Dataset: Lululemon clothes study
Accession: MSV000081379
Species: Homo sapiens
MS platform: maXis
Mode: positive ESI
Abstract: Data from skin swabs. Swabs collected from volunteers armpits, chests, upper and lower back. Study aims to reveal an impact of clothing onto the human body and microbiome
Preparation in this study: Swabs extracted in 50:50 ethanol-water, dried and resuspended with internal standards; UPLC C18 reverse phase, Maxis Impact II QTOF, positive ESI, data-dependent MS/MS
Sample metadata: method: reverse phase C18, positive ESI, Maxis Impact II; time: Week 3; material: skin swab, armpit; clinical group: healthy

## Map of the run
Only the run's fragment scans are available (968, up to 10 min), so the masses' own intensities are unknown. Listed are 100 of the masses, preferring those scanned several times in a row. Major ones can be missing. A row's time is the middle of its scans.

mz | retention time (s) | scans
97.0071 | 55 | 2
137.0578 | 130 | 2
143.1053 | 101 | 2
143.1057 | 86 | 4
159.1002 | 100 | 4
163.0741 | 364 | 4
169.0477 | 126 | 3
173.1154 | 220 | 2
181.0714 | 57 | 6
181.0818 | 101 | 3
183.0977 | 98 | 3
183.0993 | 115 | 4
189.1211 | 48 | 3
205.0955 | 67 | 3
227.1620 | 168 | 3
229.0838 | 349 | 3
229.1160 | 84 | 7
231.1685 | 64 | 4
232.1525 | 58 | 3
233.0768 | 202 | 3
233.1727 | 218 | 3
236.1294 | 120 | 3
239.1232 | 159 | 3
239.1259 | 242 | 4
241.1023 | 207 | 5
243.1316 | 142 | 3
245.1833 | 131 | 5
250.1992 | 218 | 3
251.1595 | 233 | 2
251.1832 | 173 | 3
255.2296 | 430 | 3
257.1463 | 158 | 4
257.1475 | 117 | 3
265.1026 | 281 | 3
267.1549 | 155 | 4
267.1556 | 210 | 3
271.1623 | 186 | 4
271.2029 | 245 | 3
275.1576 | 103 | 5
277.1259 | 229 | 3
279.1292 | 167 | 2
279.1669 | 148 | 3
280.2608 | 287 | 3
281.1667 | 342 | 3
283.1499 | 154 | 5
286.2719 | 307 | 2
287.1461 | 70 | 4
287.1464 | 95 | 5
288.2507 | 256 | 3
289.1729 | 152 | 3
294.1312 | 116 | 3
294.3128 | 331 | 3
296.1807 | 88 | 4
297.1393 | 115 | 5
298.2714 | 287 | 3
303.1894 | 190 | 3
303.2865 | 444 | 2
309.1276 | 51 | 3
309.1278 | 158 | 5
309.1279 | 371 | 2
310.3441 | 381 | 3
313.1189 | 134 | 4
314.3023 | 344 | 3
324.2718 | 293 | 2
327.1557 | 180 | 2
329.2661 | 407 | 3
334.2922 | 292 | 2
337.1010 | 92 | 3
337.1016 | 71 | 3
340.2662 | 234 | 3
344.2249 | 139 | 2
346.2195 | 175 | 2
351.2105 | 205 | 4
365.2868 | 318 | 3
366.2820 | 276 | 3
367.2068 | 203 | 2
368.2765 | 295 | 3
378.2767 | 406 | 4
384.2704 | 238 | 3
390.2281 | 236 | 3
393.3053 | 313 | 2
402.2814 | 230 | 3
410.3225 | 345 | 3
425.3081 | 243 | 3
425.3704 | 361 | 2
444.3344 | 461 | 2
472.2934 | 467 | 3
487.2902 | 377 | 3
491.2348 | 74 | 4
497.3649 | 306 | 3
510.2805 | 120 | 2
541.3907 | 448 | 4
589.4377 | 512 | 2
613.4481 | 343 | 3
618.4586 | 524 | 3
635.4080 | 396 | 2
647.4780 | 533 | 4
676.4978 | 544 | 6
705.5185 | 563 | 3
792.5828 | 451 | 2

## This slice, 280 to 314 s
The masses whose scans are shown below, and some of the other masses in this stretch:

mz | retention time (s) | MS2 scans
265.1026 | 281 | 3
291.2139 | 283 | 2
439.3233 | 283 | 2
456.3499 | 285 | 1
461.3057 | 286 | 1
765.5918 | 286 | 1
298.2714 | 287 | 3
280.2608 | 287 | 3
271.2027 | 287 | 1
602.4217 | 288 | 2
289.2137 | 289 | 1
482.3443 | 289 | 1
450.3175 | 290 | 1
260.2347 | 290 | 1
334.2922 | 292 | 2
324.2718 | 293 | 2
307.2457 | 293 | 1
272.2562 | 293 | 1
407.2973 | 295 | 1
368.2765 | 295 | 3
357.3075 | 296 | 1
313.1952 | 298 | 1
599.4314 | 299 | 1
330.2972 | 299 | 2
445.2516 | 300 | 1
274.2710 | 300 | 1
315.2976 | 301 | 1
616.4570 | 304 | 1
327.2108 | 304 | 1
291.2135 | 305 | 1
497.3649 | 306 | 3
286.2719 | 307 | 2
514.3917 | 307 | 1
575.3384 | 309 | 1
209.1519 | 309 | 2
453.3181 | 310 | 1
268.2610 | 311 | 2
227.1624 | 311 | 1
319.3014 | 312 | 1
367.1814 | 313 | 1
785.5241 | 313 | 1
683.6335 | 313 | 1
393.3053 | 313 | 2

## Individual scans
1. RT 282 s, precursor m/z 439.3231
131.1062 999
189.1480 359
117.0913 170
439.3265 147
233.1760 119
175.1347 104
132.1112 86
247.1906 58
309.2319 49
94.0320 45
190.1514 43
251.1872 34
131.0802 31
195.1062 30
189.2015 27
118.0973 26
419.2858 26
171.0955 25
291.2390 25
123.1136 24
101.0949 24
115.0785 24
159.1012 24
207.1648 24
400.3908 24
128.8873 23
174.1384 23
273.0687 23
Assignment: Best ion formula, uncertain: C22H47O8+.
Assigned peaks:
- 117.0913 C6H13O2+
- 131.1062 C7H15O2+
- 175.1347 C9H19O3+
- 189.1480 C10H21O3+
- 233.1760 C12H25O4+
- 247.1906 C13H27O4+ loss of C9H20O4
- 439.3265 C22H47O8+ precursor
Chance of each structure for C22H46O8 [M+H]+:
- COC(C)COC(C)COC(C)COC(C)COC(C)COC(C)COC(C)CO, p=0.21
- CC(O)CCOC(C)COC(C)COC(C)COC(C)COC(C)COC(C)CO, p=0.13
- COCC(C)OCC(C)OCC(C)OCC(C)OCC(C)OCC(C)OCC(C)O, p=0.11
- something else, p=0.55

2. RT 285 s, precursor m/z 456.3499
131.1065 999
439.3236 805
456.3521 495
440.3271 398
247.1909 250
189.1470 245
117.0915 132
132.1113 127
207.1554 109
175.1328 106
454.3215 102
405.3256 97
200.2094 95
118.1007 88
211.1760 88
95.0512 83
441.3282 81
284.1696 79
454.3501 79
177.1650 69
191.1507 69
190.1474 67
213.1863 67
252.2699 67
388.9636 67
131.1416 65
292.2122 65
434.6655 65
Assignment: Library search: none. Ranked ion formulas (unconfirmed): C26H50NO3S+, score 0.46. Losses from the precursor: NH3 to 439.3236. By mass alone: 131.1416 C8H19O+.

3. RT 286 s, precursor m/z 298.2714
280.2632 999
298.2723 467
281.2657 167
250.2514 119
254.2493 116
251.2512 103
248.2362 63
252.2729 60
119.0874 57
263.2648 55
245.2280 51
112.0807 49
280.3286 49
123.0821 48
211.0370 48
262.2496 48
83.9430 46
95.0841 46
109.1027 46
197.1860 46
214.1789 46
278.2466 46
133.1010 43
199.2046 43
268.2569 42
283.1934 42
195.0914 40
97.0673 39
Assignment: C18H36NO2+; most likely C18H35NO2 as [M+H]+. No structure assigned.
Assigned peaks:
- 95.0841 C7H11+
- 109.1027 C8H13+ loss of C10H23NO2
- 119.0874 C9H11+
- 123.0821 C8H11O+
- 133.1010 C10H13+
- 199.2046 C13H27O+ loss of C5H9NO
- 214.1789 C12H24NO2+ loss of C6H12
- 245.2280 C18H29+ loss of 2 H2O + NH3
- 248.2362 C17H30N+
- 250.2514 C17H32N+ loss of CH4O2
- 254.2493 C16H32NO+ loss of C2H4O
- 280.2632 C18H34NO+ loss of H2O
- 298.2723 C18H36NO2+ precursor

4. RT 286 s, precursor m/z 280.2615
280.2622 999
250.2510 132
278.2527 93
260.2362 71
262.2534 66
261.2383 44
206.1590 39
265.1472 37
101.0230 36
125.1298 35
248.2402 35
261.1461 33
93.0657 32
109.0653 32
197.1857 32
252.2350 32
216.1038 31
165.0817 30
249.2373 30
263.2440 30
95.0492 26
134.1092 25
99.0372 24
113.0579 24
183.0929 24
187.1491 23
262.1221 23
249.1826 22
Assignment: Best ion formula, uncertain: C18H34NO+. May be an in-source fragment.

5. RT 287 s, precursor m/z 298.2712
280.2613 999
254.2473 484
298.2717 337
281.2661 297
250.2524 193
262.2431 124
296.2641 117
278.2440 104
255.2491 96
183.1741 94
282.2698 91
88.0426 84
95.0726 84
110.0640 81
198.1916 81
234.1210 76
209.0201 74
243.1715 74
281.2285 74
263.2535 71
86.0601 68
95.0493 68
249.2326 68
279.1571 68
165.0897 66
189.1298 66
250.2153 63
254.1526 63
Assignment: Best ion formula, uncertain: C18H36NO2+.
Assigned peaks:
- 86.0601 C4H8NO+
- 95.0493 C6H7O+
- 183.1741 C12H23O+ loss of C6H13NO
- 250.2153 C16H28NO+
- 250.2524 C17H32N+ loss of CH4O2
- 254.2473 C16H32NO+ loss of C2H4O
- 280.2613 C18H34NO+ loss of H2O
- 298.2717 C18H36NO2+ precursor

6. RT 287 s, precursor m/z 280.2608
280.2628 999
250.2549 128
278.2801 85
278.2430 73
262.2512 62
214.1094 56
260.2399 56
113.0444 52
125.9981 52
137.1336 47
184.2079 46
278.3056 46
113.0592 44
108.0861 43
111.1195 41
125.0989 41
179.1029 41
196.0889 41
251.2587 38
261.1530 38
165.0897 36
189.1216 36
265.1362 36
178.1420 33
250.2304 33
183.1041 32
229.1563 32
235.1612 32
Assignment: Best ion formula, uncertain: C18H34NO+. This scan alone may not settle the call.

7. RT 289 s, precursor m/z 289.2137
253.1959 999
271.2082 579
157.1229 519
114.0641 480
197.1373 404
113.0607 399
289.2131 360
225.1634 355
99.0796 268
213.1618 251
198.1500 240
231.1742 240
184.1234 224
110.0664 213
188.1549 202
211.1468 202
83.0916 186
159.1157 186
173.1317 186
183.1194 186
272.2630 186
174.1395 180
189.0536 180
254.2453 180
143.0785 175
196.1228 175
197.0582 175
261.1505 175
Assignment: The ion is C19H29O2+.
Assigned peaks:
- 99.0796 C6H11O+ loss of C13H18O
- 113.0607 C6H9O2+ loss of C13H20
- 157.1229 C9H17O2+ loss of C10H12
- 159.1157 C12H15+ loss of C7H14O2
- 173.1317 C13H17+ loss of C6H12O2
- 211.1468 C16H19+
- 213.1618 C16H21+ loss of C3H8O2
- 225.1634 C17H21+
- 231.1742 C16H23O+ loss of C3H6O
- 253.1959 C19H25+ loss of 2 H2O
- 271.2082 C19H27O+ loss of H2O
- 289.2131 C19H29O2+ precursor
Chance of each structure for C19H28O2 [M+H]+:
- Dehydroepiandrosterone, CC12CCC3C(CC=C4CC(O)CCC43C)C1CCC2=O, p=0.10
- something else, p=0.90

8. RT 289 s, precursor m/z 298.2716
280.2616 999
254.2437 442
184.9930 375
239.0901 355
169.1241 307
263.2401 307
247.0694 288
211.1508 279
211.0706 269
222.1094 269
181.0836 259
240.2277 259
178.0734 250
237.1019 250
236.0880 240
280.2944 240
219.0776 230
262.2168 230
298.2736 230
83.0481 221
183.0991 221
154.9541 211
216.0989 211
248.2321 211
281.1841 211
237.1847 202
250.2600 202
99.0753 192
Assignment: Best ion formula, uncertain: C18H36NO2+. Some main peaks are unassigned, so the spectrum may be mixed.

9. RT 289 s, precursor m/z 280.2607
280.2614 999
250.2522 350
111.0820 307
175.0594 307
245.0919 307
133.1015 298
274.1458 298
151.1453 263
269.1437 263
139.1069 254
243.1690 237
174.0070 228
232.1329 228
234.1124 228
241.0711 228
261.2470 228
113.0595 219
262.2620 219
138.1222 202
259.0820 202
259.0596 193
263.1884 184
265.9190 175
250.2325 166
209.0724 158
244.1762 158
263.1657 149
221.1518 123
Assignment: Best ion formula, uncertain: C18H34NO+. This scan alone may not settle the call. Some main peaks are unassigned, so the spectrum may be mixed.

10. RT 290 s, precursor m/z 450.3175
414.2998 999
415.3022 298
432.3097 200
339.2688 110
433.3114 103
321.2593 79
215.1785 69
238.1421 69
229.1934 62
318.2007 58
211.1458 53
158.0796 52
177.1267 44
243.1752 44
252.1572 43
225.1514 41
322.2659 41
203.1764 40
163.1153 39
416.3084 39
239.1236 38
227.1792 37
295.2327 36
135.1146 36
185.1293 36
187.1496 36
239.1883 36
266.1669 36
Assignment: Level 3: C26H43NO5 | [M+H]+ | Glycoursodeoxycholic acid or isomer | O=C(O)CNC(=O)CCC(C)C1CCC2C3C(O)CC4CC(O)CCC4(C)C3CCC12C Alternative with the same formula: Glycohyodeoxycholic acid (CC(CCC(=O)NCC(=O)O)C1CCC2C3CC(O)C4CC(O)CCC4(C)C3CCC12C).
Assigned peaks:
- 158.0796 C7H12NO3+
- 177.1267 C12H17O+
- 187.1496 C14H19+
- 211.1458 C16H19+
- 215.1785 C16H23+
- 229.1934 C17H25+
- 238.1421 C13H20NO3+
- 252.1572 C14H22NO3+ loss of C12H22O2
- 321.2593 C24H33+
- 339.2688 C24H35O+
- 414.2998 C26H40NO3+ loss of 2 H2O
- 432.3097 C26H42NO4+ loss of H2O

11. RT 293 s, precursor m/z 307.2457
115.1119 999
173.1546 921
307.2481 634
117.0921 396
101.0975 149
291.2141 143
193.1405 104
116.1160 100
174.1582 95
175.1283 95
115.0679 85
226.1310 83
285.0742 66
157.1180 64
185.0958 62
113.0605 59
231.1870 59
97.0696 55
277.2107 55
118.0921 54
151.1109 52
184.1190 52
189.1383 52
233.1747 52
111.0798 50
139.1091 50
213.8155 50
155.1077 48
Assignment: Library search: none. Ranked ion formulas (unconfirmed): C16H35O5+, score 0.40.

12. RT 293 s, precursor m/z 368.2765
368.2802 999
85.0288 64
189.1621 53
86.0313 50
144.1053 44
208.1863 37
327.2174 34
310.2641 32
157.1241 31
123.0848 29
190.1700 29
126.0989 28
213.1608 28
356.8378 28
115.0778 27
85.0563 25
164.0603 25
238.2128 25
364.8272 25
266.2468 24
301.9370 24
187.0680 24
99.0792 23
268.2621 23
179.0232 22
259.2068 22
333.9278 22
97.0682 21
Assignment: Best ion formula, uncertain: C21H38NO4+. This scan alone may not settle the call.

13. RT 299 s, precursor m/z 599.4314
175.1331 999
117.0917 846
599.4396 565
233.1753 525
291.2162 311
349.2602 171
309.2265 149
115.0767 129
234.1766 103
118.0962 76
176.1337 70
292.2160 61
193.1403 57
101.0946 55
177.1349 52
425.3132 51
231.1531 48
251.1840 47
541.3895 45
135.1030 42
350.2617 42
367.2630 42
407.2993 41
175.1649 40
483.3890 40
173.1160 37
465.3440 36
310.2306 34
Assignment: PPG (10), CC(O)COC(C)COC(C)COC(C)COC(C)COC(C)COC(C)COC(C)COC(C)COC(C)CO or a close isomer (C30H62O11, [M+H]+). Likely class: Organooxygen compounds.
Assigned peaks:
- 101.0946 C6H13O+
- 115.0767 C6H11O2+
- 117.0917 C6H13O2+
- 135.1030 C6H15O3+
- 175.1331 C9H19O3+
- 233.1753 C12H25O4+
- 251.1840 C12H27O5+
- 291.2162 C15H31O5+
- 309.2265 C15H33O6+
- 349.2602 C18H37O6+
- 407.2993 C21H43O7+ loss of C9H20O4
- 425.3132 C21H45O8+ loss of C9H18O3
- 541.3895 C27H57O10+ loss of C3H6O
- 599.4396 C30H63O11+ precursor
Chance of each structure for C30H62O11 [M+H]+:
- PPG (10), CC(O)COC(C)COC(C)COC(C)COC(C)COC(C)COC(C)COC(C)COC(C)COC(C)CO, p=0.43
- CC(O)COC(C)COC(C)COC(C)COC(C)COCC(C)OCC(C)OCC(C)OCC(C)OCC(C)O, p=0.13
- something else, p=0.44

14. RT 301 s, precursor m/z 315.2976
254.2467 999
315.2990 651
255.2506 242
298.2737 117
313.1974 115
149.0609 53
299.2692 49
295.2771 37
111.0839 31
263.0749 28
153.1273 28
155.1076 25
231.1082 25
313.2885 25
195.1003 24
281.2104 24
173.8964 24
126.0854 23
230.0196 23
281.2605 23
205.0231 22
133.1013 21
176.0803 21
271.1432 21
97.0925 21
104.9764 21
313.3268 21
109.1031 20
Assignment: C18H39N2O2+; most likely C18H38N2O2 as [M+H]+. No structure assigned.
Assigned peaks:
- 254.2467 C16H32NO+ loss of C2H7NO
- 298.2737 C18H36NO2+ loss of NH3
- 299.2692 C17H35N2O2+ loss of CH4
- 315.2990 C18H39N2O2+ precursor

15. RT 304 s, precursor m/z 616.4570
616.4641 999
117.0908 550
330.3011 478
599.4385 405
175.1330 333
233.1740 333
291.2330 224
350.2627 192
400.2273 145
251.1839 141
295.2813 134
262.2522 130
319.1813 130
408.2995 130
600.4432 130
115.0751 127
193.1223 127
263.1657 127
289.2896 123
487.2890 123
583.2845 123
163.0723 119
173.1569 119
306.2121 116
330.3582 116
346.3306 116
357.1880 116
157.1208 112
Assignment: Best ion formula, uncertain: C30H66NO11+. This scan alone may not settle the call.
Assigned peaks:
- 115.0751 C6H11O2+
- 117.0908 C6H13O2+
- 157.1208 C9H17O2+
- 175.1330 C9H19O3+
- 193.1223 C12H17O2+
- 233.1740 C12H25O4+
- 251.1839 C12H27O5+
- 262.2522 C18H32N+
- 263.1657 C16H23O3+
- 289.2896 C21H37+
- 291.2330 C19H31O2+
- 330.3011 C19H40NO3+
- 346.3306 C20H44NO3+
- 599.4385 C30H63O11+ loss of NH3
- 616.4641 C30H66NO11+ precursor

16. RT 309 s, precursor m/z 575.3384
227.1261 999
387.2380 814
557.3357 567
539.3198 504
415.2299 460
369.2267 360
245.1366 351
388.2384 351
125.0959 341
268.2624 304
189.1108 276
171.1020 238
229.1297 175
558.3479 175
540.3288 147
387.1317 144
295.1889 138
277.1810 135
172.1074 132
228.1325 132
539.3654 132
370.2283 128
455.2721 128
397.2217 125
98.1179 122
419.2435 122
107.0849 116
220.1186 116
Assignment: C29H51O11+; most likely C29H50O11 as [M+H]+. No structure assigned. Likely class: Glycerolipids.
Assigned peaks:
- 107.0849 C8H11+
- 125.0959 C8H13O+
- 171.1020 C9H15O3+
- 189.1108 C9H17O4+
- 227.1261 C12H19O4+
- 245.1366 C12H21O5+
- 277.1810 C17H25O3+
- 295.1889 C17H27O4+
- 369.2267 C20H33O6+
- 387.2380 C20H35O7+ loss of C9H16O4
- 397.2217 C21H33O7+ loss of C8H18O4
- 415.2299 C21H35O8+ loss of C8H16O3
- 539.3198 C29H47O9+ loss of 2 H2O
- 557.3357 C29H49O10+ loss of H2O

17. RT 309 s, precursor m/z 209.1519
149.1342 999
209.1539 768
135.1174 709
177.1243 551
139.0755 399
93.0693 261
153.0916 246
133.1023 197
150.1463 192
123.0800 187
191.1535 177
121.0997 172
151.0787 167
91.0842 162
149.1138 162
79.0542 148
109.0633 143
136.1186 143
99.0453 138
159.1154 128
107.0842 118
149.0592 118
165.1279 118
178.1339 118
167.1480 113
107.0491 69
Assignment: The ion is C13H21O2+.
Assigned peaks:
- 79.0542 C6H7+ loss of C7H14O2
- 93.0693 C7H9+ loss of C6H12O2
- 99.0453 C5H7O2+ loss of C8H14
- 107.0491 C7H7O+ loss of C6H14O
- 107.0842 C8H11+ loss of C5H10O2
- 109.0633 C7H9O+ loss of C6H12O
- 121.0997 C9H13+ loss of C4H8O2
- 123.0800 C8H11O+ loss of C5H10O
- 133.1023 C10H13+ loss of C3H8O2
- 135.1174 C10H15+ loss of C3H6O2
- 139.0755 C8H11O2+ loss of C5H10
- 149.1342 C11H17+ loss of C2H4O2
- 153.0916 C9H13O2+ loss of C4H8
- 159.1154 C12H15+
- 165.1279 C11H17O+ loss of C2H4O
- 209.1539 C13H21O2+ precursor

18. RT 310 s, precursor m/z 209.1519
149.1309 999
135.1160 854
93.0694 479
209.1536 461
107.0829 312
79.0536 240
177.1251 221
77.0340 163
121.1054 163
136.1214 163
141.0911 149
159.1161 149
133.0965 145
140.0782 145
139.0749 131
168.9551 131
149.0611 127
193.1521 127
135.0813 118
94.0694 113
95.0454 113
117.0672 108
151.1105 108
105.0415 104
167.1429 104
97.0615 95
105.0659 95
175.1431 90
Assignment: The ion is C13H21O2+. This scan alone may not settle the call.
Assigned peaks:
- 79.0536 C6H7+ loss of C7H14O2
- 93.0694 C7H9+ loss of C6H12O2
- 135.0813 C9H11O+ loss of C4H10O
- 135.1160 C10H15+ loss of C3H6O2
- 139.0749 C8H11O2+ loss of C5H10
- 141.0911 C8H13O2+ loss of C5H8
- 149.1309 C11H17+ loss of C2H4O2
- 151.1105 C10H15O+ loss of C3H6O
- 159.1161 C12H15+
- 167.1429 C11H19O+ loss of C2H2O
- 209.1536 C13H21O2+ precursor

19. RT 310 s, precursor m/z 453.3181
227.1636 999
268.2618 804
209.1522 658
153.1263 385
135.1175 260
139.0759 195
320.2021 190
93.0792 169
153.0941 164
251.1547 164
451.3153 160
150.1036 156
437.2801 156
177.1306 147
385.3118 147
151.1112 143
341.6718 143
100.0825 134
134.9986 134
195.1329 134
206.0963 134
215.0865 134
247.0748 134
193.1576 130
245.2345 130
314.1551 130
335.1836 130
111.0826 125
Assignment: Best ion formula, uncertain: C26H45O6+. Another ion of the same compound would help confirm this.

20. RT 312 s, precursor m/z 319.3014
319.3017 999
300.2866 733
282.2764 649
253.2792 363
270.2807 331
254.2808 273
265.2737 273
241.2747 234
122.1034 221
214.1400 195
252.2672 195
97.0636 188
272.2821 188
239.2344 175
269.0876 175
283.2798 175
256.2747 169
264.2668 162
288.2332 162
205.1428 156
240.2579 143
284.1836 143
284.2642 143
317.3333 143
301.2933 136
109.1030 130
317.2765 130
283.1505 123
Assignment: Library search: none. Formula: undetermined. Losses from the precursor: H2O to 301.2933, H2O + NH3 to 284.2642. By mass alone: 109.1030 C8H13+.

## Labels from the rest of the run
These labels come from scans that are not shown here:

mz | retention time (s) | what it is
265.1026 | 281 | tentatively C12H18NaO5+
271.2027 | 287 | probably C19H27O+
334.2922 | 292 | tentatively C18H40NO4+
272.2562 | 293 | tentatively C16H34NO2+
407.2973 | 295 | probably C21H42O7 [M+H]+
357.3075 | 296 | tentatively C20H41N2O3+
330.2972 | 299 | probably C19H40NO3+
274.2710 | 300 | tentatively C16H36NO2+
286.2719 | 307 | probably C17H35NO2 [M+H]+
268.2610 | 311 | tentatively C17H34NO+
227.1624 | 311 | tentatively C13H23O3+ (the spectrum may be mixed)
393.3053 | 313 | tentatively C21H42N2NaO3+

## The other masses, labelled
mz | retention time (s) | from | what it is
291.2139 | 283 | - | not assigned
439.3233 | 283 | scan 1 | tentatively C22H47O8+
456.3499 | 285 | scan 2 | not assigned
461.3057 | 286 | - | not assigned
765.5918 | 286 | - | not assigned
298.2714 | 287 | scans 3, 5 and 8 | probably C18H35NO2 [M+H]+
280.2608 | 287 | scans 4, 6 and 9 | tentatively C18H34NO+
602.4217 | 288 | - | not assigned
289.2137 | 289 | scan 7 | C19H29O2+
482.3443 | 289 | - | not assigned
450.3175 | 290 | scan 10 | tentatively Glycoursodeoxycholic acid or an isomer, C26H43NO5 [M+H]+
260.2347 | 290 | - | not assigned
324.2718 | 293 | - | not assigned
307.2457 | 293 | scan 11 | not assigned
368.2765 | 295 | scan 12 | tentatively C21H38NO4+
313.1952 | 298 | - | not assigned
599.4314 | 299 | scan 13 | PPG (10) or an isomer, C30H62O11 [M+H]+, usually a lab contaminant
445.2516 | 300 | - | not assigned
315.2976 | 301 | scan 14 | probably C18H38N2O2 [M+H]+
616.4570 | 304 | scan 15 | tentatively C30H66NO11+
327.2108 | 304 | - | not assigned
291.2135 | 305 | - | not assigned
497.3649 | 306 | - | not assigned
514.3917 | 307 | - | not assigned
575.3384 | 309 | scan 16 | probably C29H50O11 [M+H]+
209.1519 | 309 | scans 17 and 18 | C13H21O2+
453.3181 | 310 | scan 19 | tentatively C26H45O6+
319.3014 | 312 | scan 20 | not assigned
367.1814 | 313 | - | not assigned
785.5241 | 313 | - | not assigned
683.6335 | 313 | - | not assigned